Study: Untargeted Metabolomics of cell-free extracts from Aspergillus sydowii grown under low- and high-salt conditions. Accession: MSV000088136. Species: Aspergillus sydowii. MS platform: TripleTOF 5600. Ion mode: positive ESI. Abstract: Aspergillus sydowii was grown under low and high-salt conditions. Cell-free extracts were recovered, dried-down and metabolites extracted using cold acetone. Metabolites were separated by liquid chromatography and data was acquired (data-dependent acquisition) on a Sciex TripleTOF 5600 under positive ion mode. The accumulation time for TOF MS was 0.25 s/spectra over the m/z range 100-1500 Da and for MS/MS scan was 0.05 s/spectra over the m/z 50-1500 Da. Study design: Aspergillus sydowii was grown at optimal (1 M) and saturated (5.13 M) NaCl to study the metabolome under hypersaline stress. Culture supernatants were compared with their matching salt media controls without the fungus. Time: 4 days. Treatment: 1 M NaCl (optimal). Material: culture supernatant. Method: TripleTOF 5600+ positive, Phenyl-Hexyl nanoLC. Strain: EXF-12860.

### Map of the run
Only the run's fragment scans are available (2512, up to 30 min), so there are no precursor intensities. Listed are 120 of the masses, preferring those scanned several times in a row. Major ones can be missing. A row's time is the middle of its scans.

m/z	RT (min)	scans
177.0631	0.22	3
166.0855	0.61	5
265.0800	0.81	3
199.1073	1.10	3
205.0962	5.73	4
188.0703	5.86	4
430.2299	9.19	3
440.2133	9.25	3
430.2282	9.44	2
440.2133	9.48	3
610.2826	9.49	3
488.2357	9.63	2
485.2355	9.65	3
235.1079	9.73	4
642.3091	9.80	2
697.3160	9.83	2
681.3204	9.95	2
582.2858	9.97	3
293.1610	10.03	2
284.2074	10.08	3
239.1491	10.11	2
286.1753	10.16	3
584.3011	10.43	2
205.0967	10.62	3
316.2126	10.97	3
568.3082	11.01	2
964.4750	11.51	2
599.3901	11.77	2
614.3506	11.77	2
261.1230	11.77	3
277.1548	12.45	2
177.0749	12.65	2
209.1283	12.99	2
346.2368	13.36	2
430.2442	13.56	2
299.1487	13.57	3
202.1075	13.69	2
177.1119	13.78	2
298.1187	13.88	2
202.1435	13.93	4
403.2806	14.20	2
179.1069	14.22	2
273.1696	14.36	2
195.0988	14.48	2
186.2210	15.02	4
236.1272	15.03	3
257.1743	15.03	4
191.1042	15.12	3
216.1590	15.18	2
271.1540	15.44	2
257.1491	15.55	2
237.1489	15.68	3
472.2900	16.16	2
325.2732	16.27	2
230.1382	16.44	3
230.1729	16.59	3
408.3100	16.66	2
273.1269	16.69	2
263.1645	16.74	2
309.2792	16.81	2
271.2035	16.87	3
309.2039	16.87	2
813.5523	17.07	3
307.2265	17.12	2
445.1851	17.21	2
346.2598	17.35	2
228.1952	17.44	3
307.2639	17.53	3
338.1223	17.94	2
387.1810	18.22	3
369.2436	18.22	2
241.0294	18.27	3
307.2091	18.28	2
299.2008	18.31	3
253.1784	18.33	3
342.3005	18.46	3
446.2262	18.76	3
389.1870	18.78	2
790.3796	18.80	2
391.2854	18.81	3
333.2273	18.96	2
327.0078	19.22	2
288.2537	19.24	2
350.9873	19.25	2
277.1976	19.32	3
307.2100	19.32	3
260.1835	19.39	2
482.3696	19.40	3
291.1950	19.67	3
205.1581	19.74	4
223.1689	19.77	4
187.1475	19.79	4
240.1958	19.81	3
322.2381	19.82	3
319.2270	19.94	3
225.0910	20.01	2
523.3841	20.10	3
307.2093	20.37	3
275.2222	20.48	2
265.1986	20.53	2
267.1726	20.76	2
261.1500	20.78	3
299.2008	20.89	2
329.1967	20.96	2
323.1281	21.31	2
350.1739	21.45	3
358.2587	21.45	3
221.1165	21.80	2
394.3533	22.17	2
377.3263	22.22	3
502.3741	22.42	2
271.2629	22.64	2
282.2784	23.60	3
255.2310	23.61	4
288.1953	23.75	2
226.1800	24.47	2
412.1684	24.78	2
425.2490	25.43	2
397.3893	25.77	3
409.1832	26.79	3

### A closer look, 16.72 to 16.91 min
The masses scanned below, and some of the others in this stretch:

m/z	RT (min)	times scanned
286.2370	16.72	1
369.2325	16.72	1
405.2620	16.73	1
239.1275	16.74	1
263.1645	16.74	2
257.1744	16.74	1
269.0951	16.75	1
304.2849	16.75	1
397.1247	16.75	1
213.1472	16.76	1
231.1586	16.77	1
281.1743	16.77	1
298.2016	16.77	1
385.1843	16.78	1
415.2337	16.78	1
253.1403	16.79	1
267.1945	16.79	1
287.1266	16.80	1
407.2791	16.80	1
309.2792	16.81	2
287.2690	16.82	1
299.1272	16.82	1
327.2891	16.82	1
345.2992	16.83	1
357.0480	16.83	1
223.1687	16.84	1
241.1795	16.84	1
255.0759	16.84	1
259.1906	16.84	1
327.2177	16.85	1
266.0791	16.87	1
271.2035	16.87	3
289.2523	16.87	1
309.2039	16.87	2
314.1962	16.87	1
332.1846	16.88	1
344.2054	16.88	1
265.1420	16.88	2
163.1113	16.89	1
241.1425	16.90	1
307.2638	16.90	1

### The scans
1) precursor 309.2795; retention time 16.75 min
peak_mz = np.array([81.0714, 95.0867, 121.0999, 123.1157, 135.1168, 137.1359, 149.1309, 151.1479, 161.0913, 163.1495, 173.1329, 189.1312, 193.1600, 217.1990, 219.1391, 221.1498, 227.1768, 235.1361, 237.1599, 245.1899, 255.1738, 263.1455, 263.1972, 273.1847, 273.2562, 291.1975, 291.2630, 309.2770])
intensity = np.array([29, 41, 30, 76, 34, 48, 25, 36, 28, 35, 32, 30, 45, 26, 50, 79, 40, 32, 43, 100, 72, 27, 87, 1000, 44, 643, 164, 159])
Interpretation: Ion formula C20H37O2+; adduct and structure open. A better scan would help confirm this. Some main peaks are unassigned, so the spectrum may be mixed.

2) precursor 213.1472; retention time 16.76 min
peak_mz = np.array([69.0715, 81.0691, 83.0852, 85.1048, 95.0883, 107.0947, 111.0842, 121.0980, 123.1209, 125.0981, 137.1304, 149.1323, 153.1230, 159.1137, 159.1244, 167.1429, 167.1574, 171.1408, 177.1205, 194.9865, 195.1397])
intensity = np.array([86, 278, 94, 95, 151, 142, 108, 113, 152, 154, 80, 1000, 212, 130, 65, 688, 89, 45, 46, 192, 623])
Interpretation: C12H21O3+; most likely C12H20O3 as [M+H]+. No structure assigned. (p = 0.83).
Assigned peaks: 195.1397 C12H19O2+; 167.1429 C11H19O+; 149.1323 C11H17+; 83.0852 C6H11+; 81.0691 C6H9+; 69.0715 C5H9+

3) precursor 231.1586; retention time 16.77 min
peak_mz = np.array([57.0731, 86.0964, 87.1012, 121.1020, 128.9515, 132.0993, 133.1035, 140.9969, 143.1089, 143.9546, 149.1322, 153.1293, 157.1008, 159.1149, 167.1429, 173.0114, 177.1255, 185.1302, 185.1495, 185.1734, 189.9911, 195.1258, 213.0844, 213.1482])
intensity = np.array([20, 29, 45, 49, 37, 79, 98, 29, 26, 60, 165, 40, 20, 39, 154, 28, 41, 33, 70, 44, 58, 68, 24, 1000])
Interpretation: Ion formula C12H23O4+; adduct and structure open. Another ion of the same compound would help confirm this. (p = 0.95).
Assigned peaks: 213.1482 C12H21O3+; 167.1429 C11H19O+; 149.1322 C11H17+; 121.1020 C9H13+

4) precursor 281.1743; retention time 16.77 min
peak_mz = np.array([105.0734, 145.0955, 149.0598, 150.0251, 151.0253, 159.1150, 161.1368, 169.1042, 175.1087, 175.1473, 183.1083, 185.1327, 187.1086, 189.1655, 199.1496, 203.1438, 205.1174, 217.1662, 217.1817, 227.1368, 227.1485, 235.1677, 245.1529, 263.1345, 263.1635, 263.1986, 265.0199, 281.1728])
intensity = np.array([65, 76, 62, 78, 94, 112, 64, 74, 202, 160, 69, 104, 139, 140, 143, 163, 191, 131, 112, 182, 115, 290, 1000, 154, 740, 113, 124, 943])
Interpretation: C16H25O4+; most likely C16H24O4 as [M+H]+. No structure assigned. (p = 0.90).
Assigned peaks: 281.1728 C16H25O4+ precursor; 263.1635 C16H23O3+; 245.1529 C16H21O2+; 235.1677 C15H23O2+; 203.1438 C14H19O+; 199.1496 C15H19+; 189.1655 C14H21+; 185.1327 C14H17+; 175.1473 C13H19+; 149.0598 C9H9O2+

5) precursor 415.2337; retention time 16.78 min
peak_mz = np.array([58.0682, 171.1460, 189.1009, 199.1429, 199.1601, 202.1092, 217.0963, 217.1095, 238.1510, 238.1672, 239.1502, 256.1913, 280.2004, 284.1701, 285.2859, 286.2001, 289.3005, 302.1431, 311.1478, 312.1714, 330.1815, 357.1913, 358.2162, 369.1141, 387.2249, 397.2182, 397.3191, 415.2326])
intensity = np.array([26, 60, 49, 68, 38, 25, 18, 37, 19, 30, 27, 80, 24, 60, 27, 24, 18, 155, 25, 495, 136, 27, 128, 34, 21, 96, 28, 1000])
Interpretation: Tentative: Tentoxin (C22H30N4O4, [M+H]+), CC(C)CC1NC(=O)C(C)N(C)C(=O)CNC(=O)C(=Cc2ccccc2)N(C)C1=O, or a close isomer. (Carboxylic acids and derivatives).
Assigned peaks: 415.2326 C22H31N4O4+ precursor; 358.2162 C20H28N3O3+; 330.1815 C18H24N3O3+; 312.1714 C18H22N3O2+; 217.0963 C12H13N2O2+; 199.1429 C10H19N2O2+; 189.1009 C11H13N2O+

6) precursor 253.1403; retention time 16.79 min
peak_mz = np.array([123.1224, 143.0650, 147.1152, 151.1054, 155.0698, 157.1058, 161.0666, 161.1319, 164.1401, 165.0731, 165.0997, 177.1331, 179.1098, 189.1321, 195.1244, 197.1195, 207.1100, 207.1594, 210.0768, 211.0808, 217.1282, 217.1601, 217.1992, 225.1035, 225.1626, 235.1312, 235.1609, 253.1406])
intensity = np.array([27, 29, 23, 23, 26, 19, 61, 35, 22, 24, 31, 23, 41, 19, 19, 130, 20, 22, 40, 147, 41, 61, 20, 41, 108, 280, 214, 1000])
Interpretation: Ion formula C12H22NaO4+; adduct and structure open. Another ion of the same compound would help confirm this.

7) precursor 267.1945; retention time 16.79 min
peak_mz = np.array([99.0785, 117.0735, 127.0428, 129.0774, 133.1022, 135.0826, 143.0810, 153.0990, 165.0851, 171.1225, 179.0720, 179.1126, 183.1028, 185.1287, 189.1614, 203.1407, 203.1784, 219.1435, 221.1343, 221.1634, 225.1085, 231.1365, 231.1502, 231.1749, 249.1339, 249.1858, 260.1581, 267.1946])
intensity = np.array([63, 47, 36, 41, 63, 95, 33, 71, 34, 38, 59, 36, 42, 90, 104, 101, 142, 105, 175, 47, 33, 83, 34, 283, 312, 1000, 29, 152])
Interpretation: C16H27O3+; most likely C16H26O3 as [M+H]+. No structure assigned. (p = 0.71).
Assigned peaks: 267.1946 C16H27O3+ precursor; 249.1858 C16H25O2+; 231.1749 C16H23O+; 203.1784 C15H23+; 183.1028 C10H15O3+; 133.1022 C10H13+

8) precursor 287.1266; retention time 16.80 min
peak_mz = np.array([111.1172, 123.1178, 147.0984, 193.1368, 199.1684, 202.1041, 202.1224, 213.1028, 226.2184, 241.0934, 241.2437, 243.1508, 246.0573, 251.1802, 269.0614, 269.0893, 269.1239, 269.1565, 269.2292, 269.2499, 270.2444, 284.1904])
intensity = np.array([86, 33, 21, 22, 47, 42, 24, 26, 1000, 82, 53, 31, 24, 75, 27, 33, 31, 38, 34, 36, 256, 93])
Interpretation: Ion formula C15H20NaO4+; adduct and structure open. Another ion of the same compound would help confirm this.

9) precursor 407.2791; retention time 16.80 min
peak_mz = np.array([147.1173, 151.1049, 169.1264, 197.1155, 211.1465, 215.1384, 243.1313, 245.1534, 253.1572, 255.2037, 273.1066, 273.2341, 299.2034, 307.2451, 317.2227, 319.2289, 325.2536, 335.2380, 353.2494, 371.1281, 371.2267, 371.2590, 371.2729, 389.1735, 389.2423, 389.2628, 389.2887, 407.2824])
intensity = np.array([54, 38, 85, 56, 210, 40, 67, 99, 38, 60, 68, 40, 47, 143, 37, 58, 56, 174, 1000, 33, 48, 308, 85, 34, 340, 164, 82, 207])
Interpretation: C24H39O5+; most likely C24H38O5 as [M+H]+. No structure assigned. (p = 0.90). Likely class: Steroids and steroid derivatives.
Ranked candidates for C24H38O5 [M+H]+: 7-Ketodeoxycholic acid, CC(CCC(=O)O)C1CCC2C3C(=O)CC4CC(O)CCC4(C)C3CC(O)C12C (7%); 3-alpha-7-beta-12-keto, CC(CCC(=O)O)C1CCC2C3C(O)CC4CC(O)CCC4(C)C3CC(=O)C12C (6%); 3beta,7alpha,12alpha-Trihydroxychol-5-en-24-oic Acid, CC(CCC(=O)O)C1CCC2C3C(O)C=C4CC(O)CCC4(C)C3CC(O)C12C (4%); not listed (83%)
Assigned peaks: 407.2824 C24H39O5+ precursor; 371.2590 C24H35O3+; 353.2494 C24H33O2+; 335.2380 C24H31O+; 325.2536 C23H33O+; 319.2289 C20H31O3+; 245.1534 C16H21O2+; 211.1465 C16H19+; 197.1155 C11H17O3+; 147.1173 C11H15+

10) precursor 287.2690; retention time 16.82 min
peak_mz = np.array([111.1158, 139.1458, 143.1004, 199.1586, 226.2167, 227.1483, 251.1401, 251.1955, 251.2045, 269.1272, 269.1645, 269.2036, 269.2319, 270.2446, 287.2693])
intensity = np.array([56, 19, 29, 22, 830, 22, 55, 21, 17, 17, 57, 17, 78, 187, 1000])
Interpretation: C16H35N2O2+; most likely C16H34N2O2 as [M+H]+. No structure assigned. A better scan would help confirm this. (p = 0.91).
Assigned peaks: 287.2693 C16H35N2O2+ precursor; 270.2446 C16H32NO2+; 226.2167 C14H28NO+; 111.1158 C8H15+

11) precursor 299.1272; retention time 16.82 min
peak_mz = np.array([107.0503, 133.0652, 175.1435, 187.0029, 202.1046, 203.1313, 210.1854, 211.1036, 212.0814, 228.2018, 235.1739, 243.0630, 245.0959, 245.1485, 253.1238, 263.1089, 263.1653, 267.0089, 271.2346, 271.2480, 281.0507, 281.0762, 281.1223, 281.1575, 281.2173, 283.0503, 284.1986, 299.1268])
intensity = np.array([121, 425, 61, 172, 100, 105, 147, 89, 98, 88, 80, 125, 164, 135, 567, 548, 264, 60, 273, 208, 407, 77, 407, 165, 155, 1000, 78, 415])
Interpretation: Ion formula C18H19O4+; adduct and structure open.

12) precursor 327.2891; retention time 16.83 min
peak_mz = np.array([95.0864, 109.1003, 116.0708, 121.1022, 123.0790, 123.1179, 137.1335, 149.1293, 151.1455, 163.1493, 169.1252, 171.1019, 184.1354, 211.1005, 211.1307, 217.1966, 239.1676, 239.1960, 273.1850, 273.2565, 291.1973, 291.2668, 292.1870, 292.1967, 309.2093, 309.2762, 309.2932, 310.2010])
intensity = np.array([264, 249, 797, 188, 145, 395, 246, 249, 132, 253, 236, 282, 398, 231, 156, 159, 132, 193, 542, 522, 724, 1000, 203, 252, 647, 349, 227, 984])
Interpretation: Ion formula probably C20H39O3+. Some main peaks are unassigned, so the spectrum may be mixed.

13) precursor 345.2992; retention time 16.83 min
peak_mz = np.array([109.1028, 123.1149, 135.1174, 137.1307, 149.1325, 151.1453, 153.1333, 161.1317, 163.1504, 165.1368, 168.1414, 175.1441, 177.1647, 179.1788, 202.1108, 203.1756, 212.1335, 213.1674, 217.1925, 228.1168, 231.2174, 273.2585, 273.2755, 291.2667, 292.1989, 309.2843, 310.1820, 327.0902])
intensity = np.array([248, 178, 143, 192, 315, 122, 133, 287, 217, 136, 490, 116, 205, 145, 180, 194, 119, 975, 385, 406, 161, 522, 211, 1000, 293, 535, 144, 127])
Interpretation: Ion formula probably C20H41O4+. Some main peaks are unassigned, so the spectrum may be mixed.

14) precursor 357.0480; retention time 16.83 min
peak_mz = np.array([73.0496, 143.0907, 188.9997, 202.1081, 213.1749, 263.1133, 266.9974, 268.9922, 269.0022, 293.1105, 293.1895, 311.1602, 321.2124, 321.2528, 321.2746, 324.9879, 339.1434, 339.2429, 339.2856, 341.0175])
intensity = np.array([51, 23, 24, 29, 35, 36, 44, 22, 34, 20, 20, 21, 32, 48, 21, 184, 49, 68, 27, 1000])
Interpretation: Reads as siloxane background ion. (p = 0.95)

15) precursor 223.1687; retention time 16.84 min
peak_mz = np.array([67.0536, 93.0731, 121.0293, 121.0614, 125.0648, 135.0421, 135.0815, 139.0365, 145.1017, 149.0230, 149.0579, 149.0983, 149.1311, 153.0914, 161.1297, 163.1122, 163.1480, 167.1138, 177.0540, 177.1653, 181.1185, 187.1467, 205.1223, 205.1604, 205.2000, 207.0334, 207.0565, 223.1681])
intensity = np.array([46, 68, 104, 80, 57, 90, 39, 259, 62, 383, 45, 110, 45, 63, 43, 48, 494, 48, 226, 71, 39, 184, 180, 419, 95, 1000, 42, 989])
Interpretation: C14H23O2+; most likely C14H22O2 as [M+H]+. No structure assigned.

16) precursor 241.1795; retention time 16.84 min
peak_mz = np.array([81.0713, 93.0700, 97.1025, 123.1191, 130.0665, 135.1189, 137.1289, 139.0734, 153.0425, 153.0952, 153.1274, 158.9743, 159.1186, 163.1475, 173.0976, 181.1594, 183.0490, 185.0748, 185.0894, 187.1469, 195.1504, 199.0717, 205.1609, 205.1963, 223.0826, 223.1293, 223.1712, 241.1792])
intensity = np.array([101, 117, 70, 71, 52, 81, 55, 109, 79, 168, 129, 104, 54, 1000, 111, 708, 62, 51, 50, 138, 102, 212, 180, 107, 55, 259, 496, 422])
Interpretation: Ion formula C14H25O3+; adduct and structure open. (p = 0.94).
Assigned peaks: 241.1792 C14H25O3+ precursor; 223.1712 C14H23O2+; 205.1609 C14H21O+; 187.1469 C14H19+; 181.1594 C12H21O+; 163.1475 C12H19+; 159.1186 C12H15+; 153.1274 C10H17O+; 97.1025 C7H13+; 93.0700 C7H9+; 81.0713 C6H9+

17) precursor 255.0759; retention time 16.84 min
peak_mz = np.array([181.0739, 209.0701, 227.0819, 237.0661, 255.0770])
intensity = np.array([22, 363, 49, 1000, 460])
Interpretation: C14H11N2O3+; most likely C14H10N2O3 as [M+H]+. No structure assigned. (p = 0.97).
Ranked candidates for C14H10N2O3 [M+H]+: 6-(hydroxymethyl)phenazine-1-carboxylic acid, O=C(O)c1cccc2nc3c(CO)cccc3nc12 (23%); not listed (77%)
Assigned peaks: 255.0770 C14H11N2O3+ precursor; 237.0661 C14H9N2O2+; 227.0819 C13H11N2O2+; 209.0701 C13H9N2O+

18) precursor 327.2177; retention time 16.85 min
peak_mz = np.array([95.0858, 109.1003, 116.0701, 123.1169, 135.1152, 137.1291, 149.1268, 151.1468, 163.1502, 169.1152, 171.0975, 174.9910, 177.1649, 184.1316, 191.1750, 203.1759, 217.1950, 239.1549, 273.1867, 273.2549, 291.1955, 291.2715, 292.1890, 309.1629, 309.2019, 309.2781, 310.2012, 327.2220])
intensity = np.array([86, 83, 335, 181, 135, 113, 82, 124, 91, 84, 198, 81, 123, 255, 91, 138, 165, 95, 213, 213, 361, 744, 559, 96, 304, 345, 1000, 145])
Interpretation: Ion formula C18H31O5+; adduct and structure open. A better scan would help confirm this. Some main peaks are unassigned, so the spectrum may be mixed.

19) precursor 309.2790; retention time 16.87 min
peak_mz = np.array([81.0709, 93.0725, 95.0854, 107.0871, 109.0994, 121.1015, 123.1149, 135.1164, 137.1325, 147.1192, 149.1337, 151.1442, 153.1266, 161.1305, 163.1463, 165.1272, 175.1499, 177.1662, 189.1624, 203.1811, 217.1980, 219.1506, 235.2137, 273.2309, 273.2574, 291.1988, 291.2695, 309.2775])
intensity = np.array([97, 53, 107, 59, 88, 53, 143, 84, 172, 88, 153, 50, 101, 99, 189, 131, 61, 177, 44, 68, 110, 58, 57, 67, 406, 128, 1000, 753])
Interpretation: C20H37O2+; most likely C20H36O2 as [M+H]+. No structure assigned. (p = 0.94).
Assigned peaks: 309.2775 C20H37O2+ precursor; 291.2695 C20H35O+; 273.2574 C20H33+; 165.1272 C11H17O+; 153.1266 C10H17O+; 149.1337 C11H17+; 137.1325 C10H17+; 135.1164 C10H15+; 121.1015 C9H13+; 107.0871 C8H11+; 95.0854 C7H11+; 81.0709 C6H9+

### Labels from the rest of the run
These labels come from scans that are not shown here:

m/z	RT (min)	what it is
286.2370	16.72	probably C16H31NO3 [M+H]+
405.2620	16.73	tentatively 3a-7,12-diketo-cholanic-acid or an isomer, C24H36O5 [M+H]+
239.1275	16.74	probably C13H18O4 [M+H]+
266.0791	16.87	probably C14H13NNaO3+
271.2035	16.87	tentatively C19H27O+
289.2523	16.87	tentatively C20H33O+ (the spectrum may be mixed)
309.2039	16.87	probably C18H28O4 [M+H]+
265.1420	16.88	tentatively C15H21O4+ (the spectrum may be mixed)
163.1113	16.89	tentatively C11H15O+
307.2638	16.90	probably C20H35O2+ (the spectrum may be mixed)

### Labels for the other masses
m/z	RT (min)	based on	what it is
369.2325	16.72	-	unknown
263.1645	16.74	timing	probably [M+H-H2O]+ of the molecule that gives 281.1743 (C16H24O4)
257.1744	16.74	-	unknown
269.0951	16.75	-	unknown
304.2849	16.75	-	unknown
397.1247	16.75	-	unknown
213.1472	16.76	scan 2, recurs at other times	probably C12H20O3 [M+H]+ (perhaps background, or a peak's tail)
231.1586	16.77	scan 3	probably C12H23O4+
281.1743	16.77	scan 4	probably C16H24O4 [M+H]+
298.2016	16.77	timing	probably [M+NH4]+ of the molecule that gives 281.1743 (C16H24O4)
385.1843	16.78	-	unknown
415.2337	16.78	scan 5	tentatively Tentoxin or an isomer, C22H30N4O4 [M+H]+
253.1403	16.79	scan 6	probably C12H22NaO4+
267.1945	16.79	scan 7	probably C16H26O3 [M+H]+
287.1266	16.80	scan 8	probably C15H20NaO4+
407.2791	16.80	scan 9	probably C24H38O5 [M+H]+
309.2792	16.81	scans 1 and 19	probably C20H36O2 [M+H]+
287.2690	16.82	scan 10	probably C16H34N2O2 [M+H]+
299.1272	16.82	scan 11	probably C18H19O4+
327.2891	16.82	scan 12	tentatively C20H39O3+ (the spectrum may be mixed)
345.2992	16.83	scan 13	tentatively C20H41O4+ (the spectrum may be mixed)
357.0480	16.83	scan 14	probably a siloxane background ion
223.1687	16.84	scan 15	probably C14H22O2 [M+H]+
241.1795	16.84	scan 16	C14H25O3+
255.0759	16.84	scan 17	probably C14H10N2O3 [M+H]+
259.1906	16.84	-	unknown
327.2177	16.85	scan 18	probably C18H31O5+ (the spectrum may be mixed)
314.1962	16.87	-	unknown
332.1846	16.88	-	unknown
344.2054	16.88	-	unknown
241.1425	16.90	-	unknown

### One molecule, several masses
- At 16.77 min, 3 masses probably come from one molecule, C16H24O4: 281.1743 [M+H]+, 298.2016 [M+NH4]+ and 263.1645 [M+H-H2O]+.